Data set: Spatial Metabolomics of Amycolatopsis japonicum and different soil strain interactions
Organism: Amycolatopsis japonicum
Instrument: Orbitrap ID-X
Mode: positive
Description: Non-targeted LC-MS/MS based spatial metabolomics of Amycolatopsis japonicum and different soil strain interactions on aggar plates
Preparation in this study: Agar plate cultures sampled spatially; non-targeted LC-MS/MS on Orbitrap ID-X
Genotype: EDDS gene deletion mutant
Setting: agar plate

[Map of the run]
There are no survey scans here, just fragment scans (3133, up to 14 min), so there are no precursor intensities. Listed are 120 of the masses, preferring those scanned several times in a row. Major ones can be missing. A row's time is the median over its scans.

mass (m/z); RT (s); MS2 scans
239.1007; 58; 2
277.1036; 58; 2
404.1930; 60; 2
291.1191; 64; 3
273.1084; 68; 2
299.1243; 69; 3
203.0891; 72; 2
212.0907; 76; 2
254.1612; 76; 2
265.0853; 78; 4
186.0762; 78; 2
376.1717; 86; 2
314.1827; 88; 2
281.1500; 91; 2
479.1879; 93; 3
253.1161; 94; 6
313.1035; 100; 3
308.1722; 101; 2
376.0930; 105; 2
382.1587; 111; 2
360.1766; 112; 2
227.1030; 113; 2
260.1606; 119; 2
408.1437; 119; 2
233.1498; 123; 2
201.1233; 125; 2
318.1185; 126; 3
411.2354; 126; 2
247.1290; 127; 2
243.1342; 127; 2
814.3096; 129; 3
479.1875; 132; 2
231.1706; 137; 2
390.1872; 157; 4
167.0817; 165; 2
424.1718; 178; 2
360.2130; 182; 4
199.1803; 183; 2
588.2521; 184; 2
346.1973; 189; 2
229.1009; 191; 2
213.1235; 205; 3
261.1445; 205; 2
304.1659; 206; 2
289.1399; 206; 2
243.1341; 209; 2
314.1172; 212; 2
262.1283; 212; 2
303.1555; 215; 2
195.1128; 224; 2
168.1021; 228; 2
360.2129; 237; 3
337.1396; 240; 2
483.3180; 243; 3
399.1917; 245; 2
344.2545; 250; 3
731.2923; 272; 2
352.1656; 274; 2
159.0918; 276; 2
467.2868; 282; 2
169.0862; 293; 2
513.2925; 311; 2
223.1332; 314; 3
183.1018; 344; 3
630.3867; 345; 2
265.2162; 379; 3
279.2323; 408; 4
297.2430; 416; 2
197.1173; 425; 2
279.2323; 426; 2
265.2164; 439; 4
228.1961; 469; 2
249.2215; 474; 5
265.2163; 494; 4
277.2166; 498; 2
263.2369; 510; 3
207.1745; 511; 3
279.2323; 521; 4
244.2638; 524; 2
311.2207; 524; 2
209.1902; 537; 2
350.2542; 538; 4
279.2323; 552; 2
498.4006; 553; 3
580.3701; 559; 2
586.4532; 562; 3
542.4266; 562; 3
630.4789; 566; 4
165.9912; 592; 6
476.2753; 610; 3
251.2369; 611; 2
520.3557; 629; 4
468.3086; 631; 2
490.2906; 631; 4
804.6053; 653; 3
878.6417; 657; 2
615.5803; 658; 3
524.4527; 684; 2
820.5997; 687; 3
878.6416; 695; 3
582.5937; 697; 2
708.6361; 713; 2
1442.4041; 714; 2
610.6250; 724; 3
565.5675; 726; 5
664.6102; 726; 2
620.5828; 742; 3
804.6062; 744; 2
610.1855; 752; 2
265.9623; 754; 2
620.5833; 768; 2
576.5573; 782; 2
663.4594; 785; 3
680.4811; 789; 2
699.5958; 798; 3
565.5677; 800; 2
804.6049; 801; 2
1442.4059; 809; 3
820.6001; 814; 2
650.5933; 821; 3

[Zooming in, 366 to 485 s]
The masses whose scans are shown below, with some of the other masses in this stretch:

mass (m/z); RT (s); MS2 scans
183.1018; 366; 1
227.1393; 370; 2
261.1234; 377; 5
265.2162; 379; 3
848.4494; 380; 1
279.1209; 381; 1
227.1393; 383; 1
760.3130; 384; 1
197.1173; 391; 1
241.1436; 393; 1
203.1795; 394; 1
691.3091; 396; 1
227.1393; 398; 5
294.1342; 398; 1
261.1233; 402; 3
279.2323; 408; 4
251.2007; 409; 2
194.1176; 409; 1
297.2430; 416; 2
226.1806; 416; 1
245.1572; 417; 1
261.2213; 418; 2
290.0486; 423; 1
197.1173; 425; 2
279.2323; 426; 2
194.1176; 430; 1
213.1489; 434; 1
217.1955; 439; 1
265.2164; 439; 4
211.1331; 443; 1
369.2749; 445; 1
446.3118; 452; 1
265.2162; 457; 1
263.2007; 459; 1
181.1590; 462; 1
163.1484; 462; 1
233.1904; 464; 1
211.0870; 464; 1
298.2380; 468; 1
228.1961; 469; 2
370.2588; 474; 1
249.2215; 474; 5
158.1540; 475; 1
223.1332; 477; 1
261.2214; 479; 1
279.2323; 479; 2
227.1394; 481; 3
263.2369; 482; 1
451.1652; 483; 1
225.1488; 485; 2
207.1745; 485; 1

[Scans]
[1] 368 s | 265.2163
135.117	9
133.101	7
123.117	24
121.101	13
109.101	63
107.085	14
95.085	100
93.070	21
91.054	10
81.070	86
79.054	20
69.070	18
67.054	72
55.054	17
Ion formula C17H29O2+; adduct and structure open. Confidence 1.00.
Peak assignments: 55.054 C4H7+ | 67.054 C5H7+ (C12H22O2 lost) | 69.070 C5H9+ (C12H20O2 lost) | 79.054 C6H7+ (C11H22O2 lost) | 81.070 C6H9+ (C11H20O2 lost) | 91.054 C7H7+ (C10H22O2 lost) | 93.070 C7H9+ (C10H20O2 lost) | 95.085 C7H11+ (C10H18O2 lost) | 107.085 C8H11+ (C9H18O2 lost) | 109.101 C8H13+ (C9H16O2 lost) | 121.101 C9H13+ (C8H16O2 lost) | 123.117 C9H15+ (C8H14O2 lost) | 133.101 C10H13+ (C7H16O2 lost) | 135.117 C10H15+ (C7H14O2 lost)

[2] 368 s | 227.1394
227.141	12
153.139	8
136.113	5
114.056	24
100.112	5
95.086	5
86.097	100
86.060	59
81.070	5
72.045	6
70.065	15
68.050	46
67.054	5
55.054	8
Level 3: C11H18N2O3 | [M+H]+ | cyclo(L-Leu-L-4-Hyp) or isomer | CC(C)CC1NC(=O)C2CC(O)CN2C1=O.
Peak assignments: 67.054 C5H7+ (C6H12N2O3 lost) | 68.050 C4H6N+ (C7H13NO3 lost) | 70.065 C4H8N+ (C7H11NO3 lost) | 72.045 C3H6NO+ (C8H13NO2 lost) | 81.070 C6H9+ (C5H10N2O3 lost) | 86.060 C4H8NO+ (C7H11NO2 lost) | 86.097 C5H12N+ (C6H7NO3 lost) | 114.056 C5H8NO2+ (C6H11NO lost) | 153.139 C9H17N2+ (C2H2O3 lost) | 227.141 precursor

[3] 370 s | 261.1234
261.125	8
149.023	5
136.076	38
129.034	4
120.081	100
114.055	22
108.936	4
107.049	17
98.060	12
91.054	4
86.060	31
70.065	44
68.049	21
Ion formula C14H17N2O3+; adduct and structure open. Confidence 1.00.
Peak assignments: 68.049 C4H6N+ (C10H11NO3 lost) | 70.065 C4H8N+ (C10H9NO3 lost) | 86.060 C4H8NO+ (C10H9NO2 lost) | 91.054 C7H7+ (C7H10N2O3 lost) | 98.060 C5H8NO+ (C9H9NO2 lost) | 107.049 C7H7O+ (C7H10N2O2 lost) | 114.055 C5H8NO2+ (C9H9NO lost) | 120.081 C8H10N+ (C6H7NO3 lost) | 129.034 C9H5O+ (C5H12N2O2 lost) | 136.076 C8H10NO+ (C6H7NO2 lost) | 149.023 C8H5O3+ (C6H12N2 lost) | 261.125 precursor

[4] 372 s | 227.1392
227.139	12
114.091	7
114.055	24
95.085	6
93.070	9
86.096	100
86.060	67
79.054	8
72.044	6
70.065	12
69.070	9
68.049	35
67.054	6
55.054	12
[M+H]+ of C11H18N2O3. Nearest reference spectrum cyclo(L-Leu-L-4-Hyp), C1(O)CC2C(=O)NC(CC(C)C)C(=O)N2C1; the fit is partial, so an isomer is as likely.
Peak assignments: 67.054 C5H7+ (C6H12N2O3 lost) | 68.049 C4H6N+ (C7H13NO3 lost) | 69.070 C5H9+ (C6H10N2O3 lost) | 70.065 C4H8N+ (C7H11NO3 lost) | 72.044 C3H6NO+ (C8H13NO2 lost) | 86.060 C4H8NO+ (C7H11NO2 lost) | 86.096 C5H12N+ (C6H7NO3 lost) | 93.070 C7H9+ (C4H10N2O3 lost) | 114.055 C5H8NO2+ (C6H11NO lost) | 114.091 C6H12NO+ (C5H7NO2 lost) | 227.139 precursor

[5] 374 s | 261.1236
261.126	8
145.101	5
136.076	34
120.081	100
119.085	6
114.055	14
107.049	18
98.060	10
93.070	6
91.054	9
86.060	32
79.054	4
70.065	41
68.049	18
Ion formula C14H17N2O3+; adduct and structure open. Confidence 1.00. Class: Carboxylic acids and derivatives.
Peak assignments: 68.049 C4H6N+ (C10H11NO3 lost) | 70.065 C4H8N+ (C10H9NO3 lost) | 79.054 C6H7+ (C8H10N2O3 lost) | 86.060 C4H8NO+ (C10H9NO2 lost) | 91.054 C7H7+ (C7H10N2O3 lost) | 93.070 C7H9+ (C7H8N2O3 lost) | 98.060 C5H8NO+ (C9H9NO2 lost) | 107.049 C7H7O+ (C7H10N2O2 lost) | 114.055 C5H8NO2+ (C9H9NO lost) | 119.085 C9H11+ (C5H6N2O3 lost) | 120.081 C8H10N+ (C6H7NO3 lost) | 136.076 C8H10NO+ (C6H7NO2 lost) | 145.101 C11H13+ (C3H4N2O3 lost) | 261.126 precursor

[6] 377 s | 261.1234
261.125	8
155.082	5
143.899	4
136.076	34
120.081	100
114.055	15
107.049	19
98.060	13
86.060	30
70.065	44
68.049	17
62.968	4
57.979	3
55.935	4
Ion formula C14H17N2O3+; adduct and structure open. Confidence 1.00.
Peak assignments: 68.049 C4H6N+ (C10H11NO3 lost) | 70.065 C4H8N+ (C10H9NO3 lost) | 86.060 C4H8NO+ (C10H9NO2 lost) | 98.060 C5H8NO+ (C9H9NO2 lost) | 107.049 C7H7O+ (C7H10N2O2 lost) | 114.055 C5H8NO2+ (C9H9NO lost) | 120.081 C8H10N+ (C6H7NO3 lost) | 136.076 C8H10NO+ (C6H7NO2 lost) | 155.082 C7H11N2O2+ (C7H6O lost) | 261.125 precursor

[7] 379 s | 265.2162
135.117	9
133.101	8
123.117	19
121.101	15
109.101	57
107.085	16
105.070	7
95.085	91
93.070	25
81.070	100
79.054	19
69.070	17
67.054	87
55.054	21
Ion formula C17H29O2+; adduct and structure open. Confidence 1.00.
Peak assignments: 55.054 C4H7+ | 67.054 C5H7+ (C12H22O2 lost) | 69.070 C5H9+ (C12H20O2 lost) | 79.054 C6H7+ (C11H22O2 lost) | 81.070 C6H9+ (C11H20O2 lost) | 93.070 C7H9+ (C10H20O2 lost) | 95.085 C7H11+ (C10H18O2 lost) | 105.070 C8H9+ (C9H20O2 lost) | 107.085 C8H11+ (C9H18O2 lost) | 109.101 C8H13+ (C9H16O2 lost) | 121.101 C9H13+ (C8H16O2 lost) | 123.117 C9H15+ (C8H14O2 lost) | 133.101 C10H13+ (C7H16O2 lost) | 135.117 C10H15+ (C7H14O2 lost)

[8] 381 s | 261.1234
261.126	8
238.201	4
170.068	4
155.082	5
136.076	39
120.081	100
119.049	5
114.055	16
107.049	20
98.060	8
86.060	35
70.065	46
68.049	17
Ion formula C14H17N2O3+; adduct and structure open. Confidence 1.00.
Peak assignments: 68.049 C4H6N+ (C10H11NO3 lost) | 70.065 C4H8N+ (C10H9NO3 lost) | 86.060 C4H8NO+ (C10H9NO2 lost) | 98.060 C5H8NO+ (C9H9NO2 lost) | 107.049 C7H7O+ (C7H10N2O2 lost) | 114.055 C5H8NO2+ (C9H9NO lost) | 119.049 C8H7O+ (C6H10N2O2 lost) | 120.081 C8H10N+ (C6H7NO3 lost) | 136.076 C8H10NO+ (C6H7NO2 lost) | 155.082 C7H11N2O2+ (C7H6O lost) | 261.126 precursor

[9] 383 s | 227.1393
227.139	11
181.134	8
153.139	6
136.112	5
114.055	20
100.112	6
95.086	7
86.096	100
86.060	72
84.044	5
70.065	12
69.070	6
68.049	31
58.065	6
Formula C11H18N2O3, ion [M+H]+. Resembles cyclo(L-Leu-L-4-Hyp) (CC(C)CC1NC(=O)C2CC(O)CN2C1=O) but not peak for peak; possibly an isomer.
Peak assignments: 68.049 C4H6N+ (C7H13NO3 lost) | 86.060 C4H8NO+ (C7H11NO2 lost) | 86.096 C5H12N+ (C6H7NO3 lost) | 114.055 C5H8NO2+ (C6H11NO lost) | 136.112 C9H14N+ (C2H5NO3 lost) | 153.139 C9H17N2+ (C2H2O3 lost) | 181.134 C10H17N2O+ (CH2O2 lost) | 227.139 precursor

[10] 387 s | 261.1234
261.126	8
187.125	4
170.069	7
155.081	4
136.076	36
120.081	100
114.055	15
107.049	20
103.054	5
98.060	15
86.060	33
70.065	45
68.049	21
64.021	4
Ion formula C14H17N2O3+; adduct and structure open. Confidence 1.00. Class: Carboxylic acids and derivatives.
Peak assignments: 68.049 C4H6N+ (C10H11NO3 lost) | 70.065 C4H8N+ (C10H9NO3 lost) | 86.060 C4H8NO+ (C10H9NO2 lost) | 98.060 C5H8NO+ (C9H9NO2 lost) | 103.054 C8H7+ (C6H10N2O3 lost) | 107.049 C7H7O+ (C7H10N2O2 lost) | 114.055 C5H8NO2+ (C9H9NO lost) | 120.081 C8H10N+ (C6H7NO3 lost) | 136.076 C8H10NO+ (C6H7NO2 lost) | 155.081 C7H11N2O2+ (C7H6O lost) | 261.126 precursor

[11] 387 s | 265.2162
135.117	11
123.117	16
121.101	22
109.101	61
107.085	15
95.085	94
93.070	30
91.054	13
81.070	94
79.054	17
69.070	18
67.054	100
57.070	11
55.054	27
Ion formula C17H29O2+; adduct and structure open. Confidence 1.00.
Peak assignments: 55.054 C4H7+ | 57.070 C4H9+ | 67.054 C5H7+ (C12H22O2 lost) | 69.070 C5H9+ (C12H20O2 lost) | 79.054 C6H7+ (C11H22O2 lost) | 81.070 C6H9+ (C11H20O2 lost) | 91.054 C7H7+ (C10H22O2 lost) | 93.070 C7H9+ (C10H20O2 lost) | 95.085 C7H11+ (C10H18O2 lost) | 107.085 C8H11+ (C9H18O2 lost) | 109.101 C8H13+ (C9H16O2 lost) | 121.101 C9H13+ (C8H16O2 lost) | 123.117 C9H15+ (C8H14O2 lost) | 135.117 C10H15+ (C7H14O2 lost)

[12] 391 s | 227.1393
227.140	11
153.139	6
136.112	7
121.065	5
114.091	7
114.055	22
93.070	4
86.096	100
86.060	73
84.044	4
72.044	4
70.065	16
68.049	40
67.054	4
Tentative: cyclo(L-Leu-L-4-Hyp) (C11H18N2O3, [M+H]+), CC(C)CC1NC(=O)C2CC(O)CN2C1=O, or a close isomer.
Peak assignments: 67.054 C5H7+ (C6H12N2O3 lost) | 68.049 C4H6N+ (C7H13NO3 lost) | 70.065 C4H8N+ (C7H11NO3 lost) | 72.044 C3H6NO+ (C8H13NO2 lost) | 86.060 C4H8NO+ (C7H11NO2 lost) | 86.096 C5H12N+ (C6H7NO3 lost) | 93.070 C7H9+ (C4H10N2O3 lost) | 114.055 C5H8NO2+ (C6H11NO lost) | 114.091 C6H12NO+ (C5H7NO2 lost) | 136.112 C9H14N+ (C2H5NO3 lost) | 153.139 C9H17N2+ (C2H2O3 lost) | 227.140 precursor

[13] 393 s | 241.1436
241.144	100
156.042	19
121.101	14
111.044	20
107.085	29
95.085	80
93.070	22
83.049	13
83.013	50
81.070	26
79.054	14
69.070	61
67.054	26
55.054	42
Ion formula C13H21O4+; adduct and structure open. Confidence 1.00.
Peak assignments: 55.054 C4H7+ (C9H14O4 lost) | 67.054 C5H7+ (C8H14O4 lost) | 69.070 C5H9+ (C8H12O4 lost) | 79.054 C6H7+ (C7H14O4 lost) | 81.070 C6H9+ (C7H12O4 lost) | 83.013 C4H3O2+ (C9H18O2 lost) | 83.049 C5H7O+ (C8H14O3 lost) | 93.070 C7H9+ (C6H12O4 lost) | 95.085 C7H11+ (C6H10O4 lost) | 107.085 C8H11+ (C5H10O4 lost) | 111.044 C6H7O2+ (C7H14O2 lost) | 121.101 C9H13+ (C4H8O4 lost) | 156.042 C7H8O4+• | 241.144 precursor

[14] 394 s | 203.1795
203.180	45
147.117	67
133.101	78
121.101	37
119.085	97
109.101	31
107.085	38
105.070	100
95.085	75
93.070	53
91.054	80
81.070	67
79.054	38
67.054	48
Ion formula C15H23+; adduct and structure open. Confidence 1.00.
Peak assignments: 67.054 C5H7+ (C10H16 lost) | 79.054 C6H7+ (C9H16 lost) | 81.070 C6H9+ (C9H14 lost) | 91.054 C7H7+ (C8H16 lost) | 93.070 C7H9+ (C8H14 lost) | 95.085 C7H11+ (C8H12 lost) | 105.070 C8H9+ (C7H14 lost) | 107.085 C8H11+ (C7H12 lost) | 109.101 C8H13+ (C7H10 lost) | 119.085 C9H11+ (C6H12 lost) | 121.101 C9H13+ (C6H10 lost) | 133.101 C10H13+ (C5H10 lost) | 147.117 C11H15+ (C4H8 lost) | 203.180 precursor

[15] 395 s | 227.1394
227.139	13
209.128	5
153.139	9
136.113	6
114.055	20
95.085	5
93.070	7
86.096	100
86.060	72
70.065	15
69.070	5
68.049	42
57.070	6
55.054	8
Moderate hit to cyclo(L-Leu-L-4-Hyp), CC(C)CC1NC(=O)C2CC(O)CN2C1=O; C11H18N2O3 as [M+H]+. The formula is firmer than the structure.
Peak assignments: 68.049 C4H6N+ (C7H13NO3 lost) | 69.070 C5H9+ (C6H10N2O3 lost) | 70.065 C4H8N+ (C7H11NO3 lost) | 86.060 C4H8NO+ (C7H11NO2 lost) | 86.096 C5H12N+ (C6H7NO3 lost) | 93.070 C7H9+ (C4H10N2O3 lost) | 114.055 C5H8NO2+ (C6H11NO lost) | 153.139 C9H17N2+ (C2H2O3 lost) | 227.139 precursor

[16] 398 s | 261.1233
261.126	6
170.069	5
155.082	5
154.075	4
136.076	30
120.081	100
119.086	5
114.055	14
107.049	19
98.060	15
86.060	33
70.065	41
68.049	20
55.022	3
Ion formula C14H17N2O3+; adduct and structure open. Confidence 1.00.
Peak assignments: 68.049 C4H6N+ (C10H11NO3 lost) | 70.065 C4H8N+ (C10H9NO3 lost) | 86.060 C4H8NO+ (C10H9NO2 lost) | 98.060 C5H8NO+ (C9H9NO2 lost) | 107.049 C7H7O+ (C7H10N2O2 lost) | 114.055 C5H8NO2+ (C9H9NO lost) | 119.086 C9H11+ (C5H6N2O3 lost) | 120.081 C8H10N+ (C6H7NO3 lost) | 136.076 C8H10NO+ (C6H7NO2 lost) | 155.082 C7H11N2O2+ (C7H6O lost) | 261.126 precursor

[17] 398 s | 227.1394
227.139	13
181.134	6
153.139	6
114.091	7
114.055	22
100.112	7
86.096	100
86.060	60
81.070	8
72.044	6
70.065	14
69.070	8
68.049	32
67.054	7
Level 3: C11H18N2O3 | [M+H]+ | cyclo(L-Leu-L-4-Hyp) or isomer | CC(C)CC1NC(=O)C2CC(O)CN2C1=O.
Peak assignments: 67.054 C5H7+ (C6H12N2O3 lost) | 68.049 C4H6N+ (C7H13NO3 lost) | 69.070 C5H9+ (C6H10N2O3 lost) | 70.065 C4H8N+ (C7H11NO3 lost) | 72.044 C3H6NO+ (C8H13NO2 lost) | 81.070 C6H9+ (C5H10N2O3 lost) | 86.060 C4H8NO+ (C7H11NO2 lost) | 86.096 C5H12N+ (C6H7NO3 lost) | 114.055 C5H8NO2+ (C6H11NO lost) | 114.091 C6H12NO+ (C5H7NO2 lost) | 153.139 C9H17N2+ (C2H2O3 lost) | 181.134 C10H17N2O+ (CH2O2 lost) | 227.139 precursor

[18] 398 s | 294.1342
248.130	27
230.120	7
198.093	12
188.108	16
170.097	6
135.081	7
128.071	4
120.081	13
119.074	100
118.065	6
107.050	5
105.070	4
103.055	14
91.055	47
Ion C15H20NO5+, likely [M+H]+ of C15H19NO5; structure open. Confidence 0.70.
Peak assignments: 91.055 C7H7+ | 103.055 C8H7+ (C7H13NO5 lost) | 105.070 C8H9+ (C7H11NO5 lost) | 107.050 C7H7O+ (C8H13NO4 lost) | 118.065 C8H8N+ (C7H12O5 lost) | 119.074 C8H9N+• | 120.081 C8H10N+ (C7H10O5 lost) | 128.071 C6H10NO2+ (C9H10O3 lost) | 135.081 C9H11O+ (C6H9NO4 lost) | 170.097 C12H12N+ (C3H8O5 lost)

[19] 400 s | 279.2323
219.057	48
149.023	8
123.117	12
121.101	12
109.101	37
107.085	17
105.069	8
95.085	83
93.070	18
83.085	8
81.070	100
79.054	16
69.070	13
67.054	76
Ion formula C18H31O2+; adduct and structure open. Confidence 1.00.
Peak assignments: 67.054 C5H7+ | 69.070 C5H9+ | 79.054 C6H7+ | 81.070 C6H9+ (C12H22O2 lost) | 83.085 C6H11+ (C12H20O2 lost) | 93.070 C7H9+ (C11H22O2 lost) | 95.085 C7H11+ (C11H20O2 lost) | 105.069 C8H9+ (C10H22O2 lost) | 107.085 C8H11+ (C10H20O2 lost) | 109.101 C8H13+ (C10H18O2 lost) | 121.101 C9H13+ (C9H18O2 lost) | 123.117 C9H15+ (C9H16O2 lost)

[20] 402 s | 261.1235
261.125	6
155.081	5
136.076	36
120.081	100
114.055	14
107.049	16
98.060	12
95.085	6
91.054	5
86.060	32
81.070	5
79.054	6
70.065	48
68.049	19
Ion C14H17N2O3+, likely [M+H]+ of C14H16N2O3; structure open. Confidence 0.93.
Peak assignments: 68.049 C4H6N+ (C10H11NO3 lost) | 70.065 C4H8N+ (C10H9NO3 lost) | 79.054 C6H7+ (C8H10N2O3 lost) | 81.070 C6H9+ (C8H8N2O3 lost) | 86.060 C4H8NO+ (C10H9NO2 lost) | 91.054 C7H7+ (C7H10N2O3 lost) | 95.085 C7H11+ (C7H6N2O3 lost) | 98.060 C5H8NO+ (C9H9NO2 lost) | 107.049 C7H7O+ (C7H10N2O2 lost) | 114.055 C5H8NO2+ (C9H9NO lost) | 120.081 C8H10N+ (C6H7NO3 lost) | 136.076 C8H10NO+ (C6H7NO2 lost) | 155.081 C7H11N2O2+ (C7H6O lost) | 261.125 precursor

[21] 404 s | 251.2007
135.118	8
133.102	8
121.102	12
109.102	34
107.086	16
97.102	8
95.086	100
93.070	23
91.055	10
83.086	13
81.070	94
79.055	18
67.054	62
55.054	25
Ion formula C16H27O2+; adduct and structure open. Confidence 1.00.
Peak assignments: 55.054 C4H7+ (C12H20O2 lost) | 67.054 C5H7+ (C11H20O2 lost) | 79.055 C6H7+ (C10H20O2 lost) | 81.070 C6H9+ (C10H18O2 lost) | 83.086 C6H11+ (C10H16O2 lost) | 91.055 C7H7+ (C9H20O2 lost) | 93.070 C7H9+ (C9H18O2 lost) | 95.086 C7H11+ (C9H16O2 lost) | 97.102 C7H13+ (C9H14O2 lost) | 107.086 C8H11+ (C8H16O2 lost) | 109.102 C8H13+ (C8H14O2 lost) | 121.102 C9H13+ (C7H14O2 lost) | 133.102 C10H13+ (C6H14O2 lost)

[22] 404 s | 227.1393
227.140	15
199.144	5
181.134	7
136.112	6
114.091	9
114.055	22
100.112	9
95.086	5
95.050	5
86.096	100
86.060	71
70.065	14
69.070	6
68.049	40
Tentative: cyclo(L-Leu-L-4-Hyp) (C11H18N2O3, [M+H]+), CC(C)CC1NC(=O)C2CC(O)CN2C1=O, or a close isomer.
Peak assignments: 68.049 C4H6N+ (C7H13NO3 lost) | 86.060 C4H8NO+ (C7H11NO2 lost) | 86.096 C5H12N+ (C6H7NO3 lost) | 114.055 C5H8NO2+ (C6H11NO lost) | 114.091 C6H12NO+ (C5H7NO2 lost) | 136.112 C9H14N+ (C2H5NO3 lost) | 181.134 C10H17N2O+ (CH2O2 lost) | 199.144 C10H19N2O2+ (CO lost) | 227.140 precursor

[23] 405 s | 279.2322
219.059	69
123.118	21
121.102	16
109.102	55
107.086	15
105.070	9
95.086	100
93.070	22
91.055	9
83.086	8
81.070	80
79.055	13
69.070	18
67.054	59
Ion formula C18H31O2+; adduct and structure open. Confidence 1.00.
Peak assignments: 67.054 C5H7+ | 69.070 C5H9+ | 79.055 C6H7+ | 81.070 C6H9+ (C12H22O2 lost) | 83.086 C6H11+ (C12H20O2 lost) | 91.055 C7H7+ (C11H24O2 lost) | 93.070 C7H9+ (C11H22O2 lost) | 95.086 C7H11+ (C11H20O2 lost) | 105.070 C8H9+ (C10H22O2 lost) | 107.086 C8H11+ (C10H20O2 lost) | 109.102 C8H13+ (C10H18O2 lost) | 121.102 C9H13+ (C9H18O2 lost) | 123.118 C9H15+ (C9H16O2 lost)

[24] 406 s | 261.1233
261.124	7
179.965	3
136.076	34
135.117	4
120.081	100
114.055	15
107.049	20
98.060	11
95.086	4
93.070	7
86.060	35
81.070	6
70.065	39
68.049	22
Ion formula C14H17N2O3+; adduct and structure open. Confidence 1.00.
Peak assignments: 68.049 C4H6N+ (C10H11NO3 lost) | 70.065 C4H8N+ (C10H9NO3 lost) | 81.070 C6H9+ (C8H8N2O3 lost) | 86.060 C4H8NO+ (C10H9NO2 lost) | 93.070 C7H9+ (C7H8N2O3 lost) | 95.086 C7H11+ (C7H6N2O3 lost) | 98.060 C5H8NO+ (C9H9NO2 lost) | 107.049 C7H7O+ (C7H10N2O2 lost) | 114.055 C5H8NO2+ (C9H9NO lost) | 120.081 C8H10N+ (C6H7NO3 lost) | 135.117 C10H15+ (C4H2N2O3 lost) | 136.076 C8H10NO+ (C6H7NO2 lost) | 261.124 precursor

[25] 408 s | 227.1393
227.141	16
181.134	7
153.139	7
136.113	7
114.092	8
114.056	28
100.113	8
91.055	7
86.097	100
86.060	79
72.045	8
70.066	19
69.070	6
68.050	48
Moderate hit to cyclo(L-Leu-L-4-Hyp), O=C1NC(CC(C)C)C(=O)N2CC(O)CC12; C11H18N2O3 as [M+H]+. The formula is firmer than the structure.
Peak assignments: 68.050 C4H6N+ (C7H13NO3 lost) | 69.070 C5H9+ (C6H10N2O3 lost) | 70.066 C4H8N+ (C7H11NO3 lost) | 72.045 C3H6NO+ (C8H13NO2 lost) | 86.060 C4H8NO+ (C7H11NO2 lost) | 86.097 C5H12N+ (C6H7NO3 lost) | 114.056 C5H8NO2+ (C6H11NO lost) | 114.092 C6H12NO+ (C5H7NO2 lost) | 136.113 C9H14N+ (C2H5NO3 lost) | 153.139 C9H17N2+ (C2H2O3 lost) | 181.134 C10H17N2O+ (CH2O2 lost) | 227.141 precursor

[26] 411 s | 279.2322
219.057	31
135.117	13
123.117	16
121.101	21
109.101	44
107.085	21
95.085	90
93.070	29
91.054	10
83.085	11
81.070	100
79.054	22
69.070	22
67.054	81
Ion formula C18H31O2+; adduct and structure open. Confidence 1.00. Class: Fatty Acyls.
Peak assignments: 67.054 C5H7+ | 69.070 C5H9+ | 79.054 C6H7+ | 81.070 C6H9+ (C12H22O2 lost) | 83.085 C6H11+ (C12H20O2 lost) | 91.054 C7H7+ (C11H24O2 lost) | 93.070 C7H9+ (C11H22O2 lost) | 95.085 C7H11+ (C11H20O2 lost) | 107.085 C8H11+ (C10H20O2 lost) | 109.101 C8H13+ (C10H18O2 lost) | 121.101 C9H13+ (C9H18O2 lost) | 123.117 C9H15+ (C9H16O2 lost) | 135.117 C10H15+ (C8H16O2 lost)

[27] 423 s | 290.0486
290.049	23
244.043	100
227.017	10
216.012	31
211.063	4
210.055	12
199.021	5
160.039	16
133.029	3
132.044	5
Ion C14H12NO4S+, likely [M+H]+ of C14H11NO4S; structure open. Confidence 0.86.
Peak assignments: 132.044 C8H6NO+ (C6H6O3S lost) | 160.039 C9H6NO2+ (C5H6O2S lost) | 199.021 C12H7OS+ (C2H5NO3 lost) | 210.055 C13H8NO2+ (CH4O2S lost) | 216.012 C11H6NO2S+ (C3H6O2 lost) | 227.017 C13H7O2S+ (CH5NO2 lost) | 244.043 C13H10NO2S+ (CH2O2 lost) | 290.049 precursor

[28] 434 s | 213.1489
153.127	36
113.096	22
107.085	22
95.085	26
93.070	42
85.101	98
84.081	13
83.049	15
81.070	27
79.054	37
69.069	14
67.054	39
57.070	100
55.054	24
Neutral losses: C2H4O2 to 153.127. Fragments with one fitting formula: 153.127 C10H17O+, 113.096 C7H13O+, 107.085 C8H11+, 95.085 C7H11+, 93.070 C7H9+, 85.101 C6H13+, 83.049 C5H7O+, 81.070 C6H9+, 79.054 C6H7+, 69.069 C5H9+, 67.054 C5H7+, 57.070 C4H9+, 55.054 C4H7+. No confident formula. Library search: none.

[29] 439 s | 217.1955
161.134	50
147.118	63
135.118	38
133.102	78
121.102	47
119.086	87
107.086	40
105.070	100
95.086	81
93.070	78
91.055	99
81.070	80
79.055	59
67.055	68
Ion formula C16H25+; adduct and structure open. Confidence 0.99.
Peak assignments: 67.055 C5H7+ (C11H18 lost) | 79.055 C6H7+ (C10H18 lost) | 81.070 C6H9+ (C10H16 lost) | 91.055 C7H7+ (C9H18 lost) | 93.070 C7H9+ (C9H16 lost) | 95.086 C7H11+ (C9H14 lost) | 105.070 C8H9+ (C8H16 lost) | 107.086 C8H11+ (C8H14 lost) | 119.086 C9H11+ (C7H14 lost) | 121.102 C9H13+ (C7H12 lost)

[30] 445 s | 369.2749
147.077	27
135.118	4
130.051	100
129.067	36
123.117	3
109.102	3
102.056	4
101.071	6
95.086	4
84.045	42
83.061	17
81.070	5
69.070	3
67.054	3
Lipid FA 15:1 amide of glutamine (C20H36N2O4, [M+H]+), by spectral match.
Peak assignments: 67.054 C5H7+ | 69.070 C5H9+ | 81.070 C6H9+ | 83.061 C4H7N2+ | 84.045 C4H6NO+ | 95.086 C7H11+ | 101.071 C4H9N2O+ | 102.056 C4H8NO2+ | 109.102 C8H13+ | 123.117 C9H15+ | 129.067 C5H9N2O2+ | 130.051 C5H8NO3+

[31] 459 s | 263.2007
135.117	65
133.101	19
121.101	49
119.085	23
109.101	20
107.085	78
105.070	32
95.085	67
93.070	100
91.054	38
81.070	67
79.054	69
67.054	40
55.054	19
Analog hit: FA 18:3;O | [M+H-H2O]+ | delta -14.0157 | -CH2. Ion formula C17H27O2+.
Peak assignments: 55.054 C4H7+ | 67.054 C5H7+ (C12H20O2 lost) | 79.054 C6H7+ (C11H20O2 lost) | 81.070 C6H9+ (C11H18O2 lost) | 91.054 C7H7+ (C10H20O2 lost) | 93.070 C7H9+ (C10H18O2 lost) | 95.085 C7H11+ (C10H16O2 lost) | 105.070 C8H9+ (C9H18O2 lost) | 107.085 C8H11+ (C9H16O2 lost) | 109.101 C8H13+ (C9H14O2 lost) | 119.085 C9H11+ (C8H16O2 lost) | 121.101 C9H13+ (C8H14O2 lost) | 133.101 C10H13+ (C7H14O2 lost) | 135.117 C10H15+ (C7H12O2 lost)

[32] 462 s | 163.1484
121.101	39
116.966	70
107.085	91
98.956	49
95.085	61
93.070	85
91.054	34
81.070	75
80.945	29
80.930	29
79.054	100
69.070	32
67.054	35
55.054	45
Ion formula C12H19+; adduct and structure open. Confidence 0.99.
Peak assignments: 55.054 C4H7+ (C8H12 lost) | 67.054 C5H7+ (C7H12 lost) | 69.070 C5H9+ (C7H10 lost) | 79.054 C6H7+ (C6H12 lost) | 81.070 C6H9+ (C6H10 lost) | 91.054 C7H7+ (C5H12 lost) | 93.070 C7H9+ (C5H10 lost) | 95.085 C7H11+ (C5H8 lost) | 107.085 C8H11+ (C4H8 lost) | 121.101 C9H13+ (C3H6 lost)

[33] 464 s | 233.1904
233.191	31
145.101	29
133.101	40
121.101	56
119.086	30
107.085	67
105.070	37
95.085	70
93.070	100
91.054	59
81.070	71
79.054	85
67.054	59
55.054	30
Ion formula C16H25O+; adduct and structure open. Confidence 1.00.
Peak assignments: 55.054 C4H7+ (C12H18O lost) | 67.054 C5H7+ (C11H18O lost) | 79.054 C6H7+ (C10H18O lost) | 81.070 C6H9+ (C10H16O lost) | 91.054 C7H7+ (C9H18O lost) | 93.070 C7H9+ (C9H16O lost) | 95.085 C7H11+ (C9H14O lost) | 105.070 C8H9+ (C8H16O lost) | 107.085 C8H11+ (C8H14O lost) | 119.086 C9H11+ (C7H14O lost) | 121.101 C9H13+ (C7H12O lost) | 133.101 C10H13+ (C6H12O lost) | 145.101 C11H13+ (C5H12O lost) | 233.191 precursor

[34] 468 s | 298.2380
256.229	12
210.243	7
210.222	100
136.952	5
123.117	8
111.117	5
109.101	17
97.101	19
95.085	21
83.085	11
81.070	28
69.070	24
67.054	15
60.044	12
Ion C17H32NO3+, likely [M+H]+ of C17H31NO3; structure open. Confidence 0.96.
Peak assignments: 60.044 C2H6NO+ | 67.054 C5H7+ | 69.070 C5H9+ | 81.070 C6H9+ | 83.085 C6H11+ | 95.085 C7H11+ | 97.101 C7H13+ | 109.101 C8H13+ (C9H19NO3 lost) | 111.117 C8H15+ (C9H17NO3 lost) | 123.117 C9H15+ (C8H17NO3 lost) | 210.222 C14H28N+ (C3H4O3 lost)

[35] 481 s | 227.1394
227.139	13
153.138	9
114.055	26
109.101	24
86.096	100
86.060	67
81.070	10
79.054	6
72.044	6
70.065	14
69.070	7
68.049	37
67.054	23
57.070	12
Tentatively cyclo(L-Leu-L-4-Hyp), CC(C)CC1NC(=O)C2CC(O)CN2C1=O or a related isomer (C11H18N2O3, [M+H]+). Confidence 0.69.
Peak assignments: 57.070 C4H9+ (C7H10N2O3 lost) | 67.054 C5H7+ (C6H12N2O3 lost) | 68.049 C4H6N+ (C7H13NO3 lost) | 69.070 C5H9+ (C6H10N2O3 lost) | 70.065 C4H8N+ (C7H11NO3 lost) | 72.044 C3H6NO+ (C8H13NO2 lost) | 79.054 C6H7+ (C5H12N2O3 lost) | 81.070 C6H9+ (C5H10N2O3 lost) | 86.060 C4H8NO+ (C7H11NO2 lost) | 86.096 C5H12N+ (C6H7NO3 lost) | 109.101 C8H13+ (C3H6N2O3 lost) | 114.055 C5H8NO2+ (C6H11NO lost) | 153.138 C9H17N2+ (C2H2O3 lost) | 227.139 precursor
Ranked candidates for C11H18N2O3 [M+H]+: cyclo(L-Leu-L-4-Hyp), CC(C)CC1NC(=O)C2CC(O)CN2C1=O 0.41 | CC(C)CC1NC(=O)C2C(O)CCN2C1=O 0.26 | CCC(C)C1NC(=O)C2C(O)CCN2C1=O 0.05 | CCC(C)C1NC(=O)C2CCC(O)N2C1=O 0.04 | CC(C)CC1N=C(O)C2CCC(O)N2C1=O 0.03 | none of these 0.21

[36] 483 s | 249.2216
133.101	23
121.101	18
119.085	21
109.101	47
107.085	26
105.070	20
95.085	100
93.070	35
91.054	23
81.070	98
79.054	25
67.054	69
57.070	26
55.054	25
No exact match. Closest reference: FA 18:2 ([M+H-H2O]+ 263.2369), shifted by -14.0157 (-CH2). Ion formula C17H29O+.
Peak assignments: 55.054 C4H7+ (C13H22O lost) | 57.070 C4H9+ (C13H20O lost) | 67.054 C5H7+ (C12H22O lost) | 79.054 C6H7+ (C11H22O lost) | 81.070 C6H9+ (C11H20O lost) | 91.054 C7H7+ (C10H22O lost) | 93.070 C7H9+ (C10H20O lost) | 95.085 C7H11+ (C10H18O lost) | 105.070 C8H9+ (C9H20O lost) | 107.085 C8H11+ (C9H18O lost) | 109.101 C8H13+ (C9H16O lost) | 119.085 C9H11+ (C8H18O lost) | 121.101 C9H13+ (C8H16O lost) | 133.101 C10H13+ (C7H16O lost)

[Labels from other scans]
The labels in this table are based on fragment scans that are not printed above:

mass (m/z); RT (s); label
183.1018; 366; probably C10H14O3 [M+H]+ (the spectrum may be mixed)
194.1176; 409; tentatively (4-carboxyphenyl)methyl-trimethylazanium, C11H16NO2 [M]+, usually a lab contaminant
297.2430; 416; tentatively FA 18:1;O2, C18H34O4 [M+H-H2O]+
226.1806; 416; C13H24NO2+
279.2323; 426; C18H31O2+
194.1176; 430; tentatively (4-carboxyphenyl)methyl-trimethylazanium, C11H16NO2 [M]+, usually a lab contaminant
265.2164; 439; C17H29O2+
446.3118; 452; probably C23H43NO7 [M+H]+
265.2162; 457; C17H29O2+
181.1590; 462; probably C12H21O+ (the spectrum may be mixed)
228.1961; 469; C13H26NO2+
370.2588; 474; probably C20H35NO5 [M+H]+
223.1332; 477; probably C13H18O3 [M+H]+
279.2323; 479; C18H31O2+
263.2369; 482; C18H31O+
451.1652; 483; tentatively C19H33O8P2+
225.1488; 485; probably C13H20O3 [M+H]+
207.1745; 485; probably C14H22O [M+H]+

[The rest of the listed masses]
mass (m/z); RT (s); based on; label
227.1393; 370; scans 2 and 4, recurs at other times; tentatively cyclo(L-Leu-L-4-Hyp) or an isomer, C11H18N2O3 [M+H]+ (perhaps background, or a peak's tail)
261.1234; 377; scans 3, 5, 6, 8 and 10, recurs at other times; C14H17N2O3+ (perhaps background, or a peak's tail)
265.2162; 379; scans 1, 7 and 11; C17H29O2+
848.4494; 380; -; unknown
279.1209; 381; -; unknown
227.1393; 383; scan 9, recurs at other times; tentatively cyclo(L-Leu-L-4-Hyp) or an isomer, C11H18N2O3 [M+H]+ (perhaps background, or a peak's tail)
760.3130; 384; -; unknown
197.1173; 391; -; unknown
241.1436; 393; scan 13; C13H21O4+
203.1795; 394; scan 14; C15H23+
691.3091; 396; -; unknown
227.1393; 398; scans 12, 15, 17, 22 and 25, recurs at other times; tentatively cyclo(L-Leu-L-4-Hyp) or an isomer, C11H18N2O3 [M+H]+ (perhaps background, or a peak's tail)
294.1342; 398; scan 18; probably C15H19NO5 [M+H]+
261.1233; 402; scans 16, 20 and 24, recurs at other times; probably C14H16N2O3 [M+H]+ (perhaps background, or a peak's tail)
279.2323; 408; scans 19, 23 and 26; C18H31O2+
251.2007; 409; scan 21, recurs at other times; C16H27O2+ (perhaps background, or a peak's tail)
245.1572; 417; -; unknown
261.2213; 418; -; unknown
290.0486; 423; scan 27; probably C14H11NO4S [M+H]+
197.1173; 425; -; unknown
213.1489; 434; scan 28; unknown
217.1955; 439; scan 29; C16H25+
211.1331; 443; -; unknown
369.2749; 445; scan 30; putatively FA 15:1 amide of glutamine, C20H36N2O4 [M+H]+
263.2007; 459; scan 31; C17H27O2+
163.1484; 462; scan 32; C12H19+
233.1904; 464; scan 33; C16H25O+
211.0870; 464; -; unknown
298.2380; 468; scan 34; probably C17H31NO3 [M+H]+
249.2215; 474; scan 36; C17H29O+
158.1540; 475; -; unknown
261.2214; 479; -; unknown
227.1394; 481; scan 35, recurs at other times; tentatively cyclo(L-Leu-L-4-Hyp) or an isomer, C11H18N2O3 [M+H]+ (perhaps background, or a peak's tail)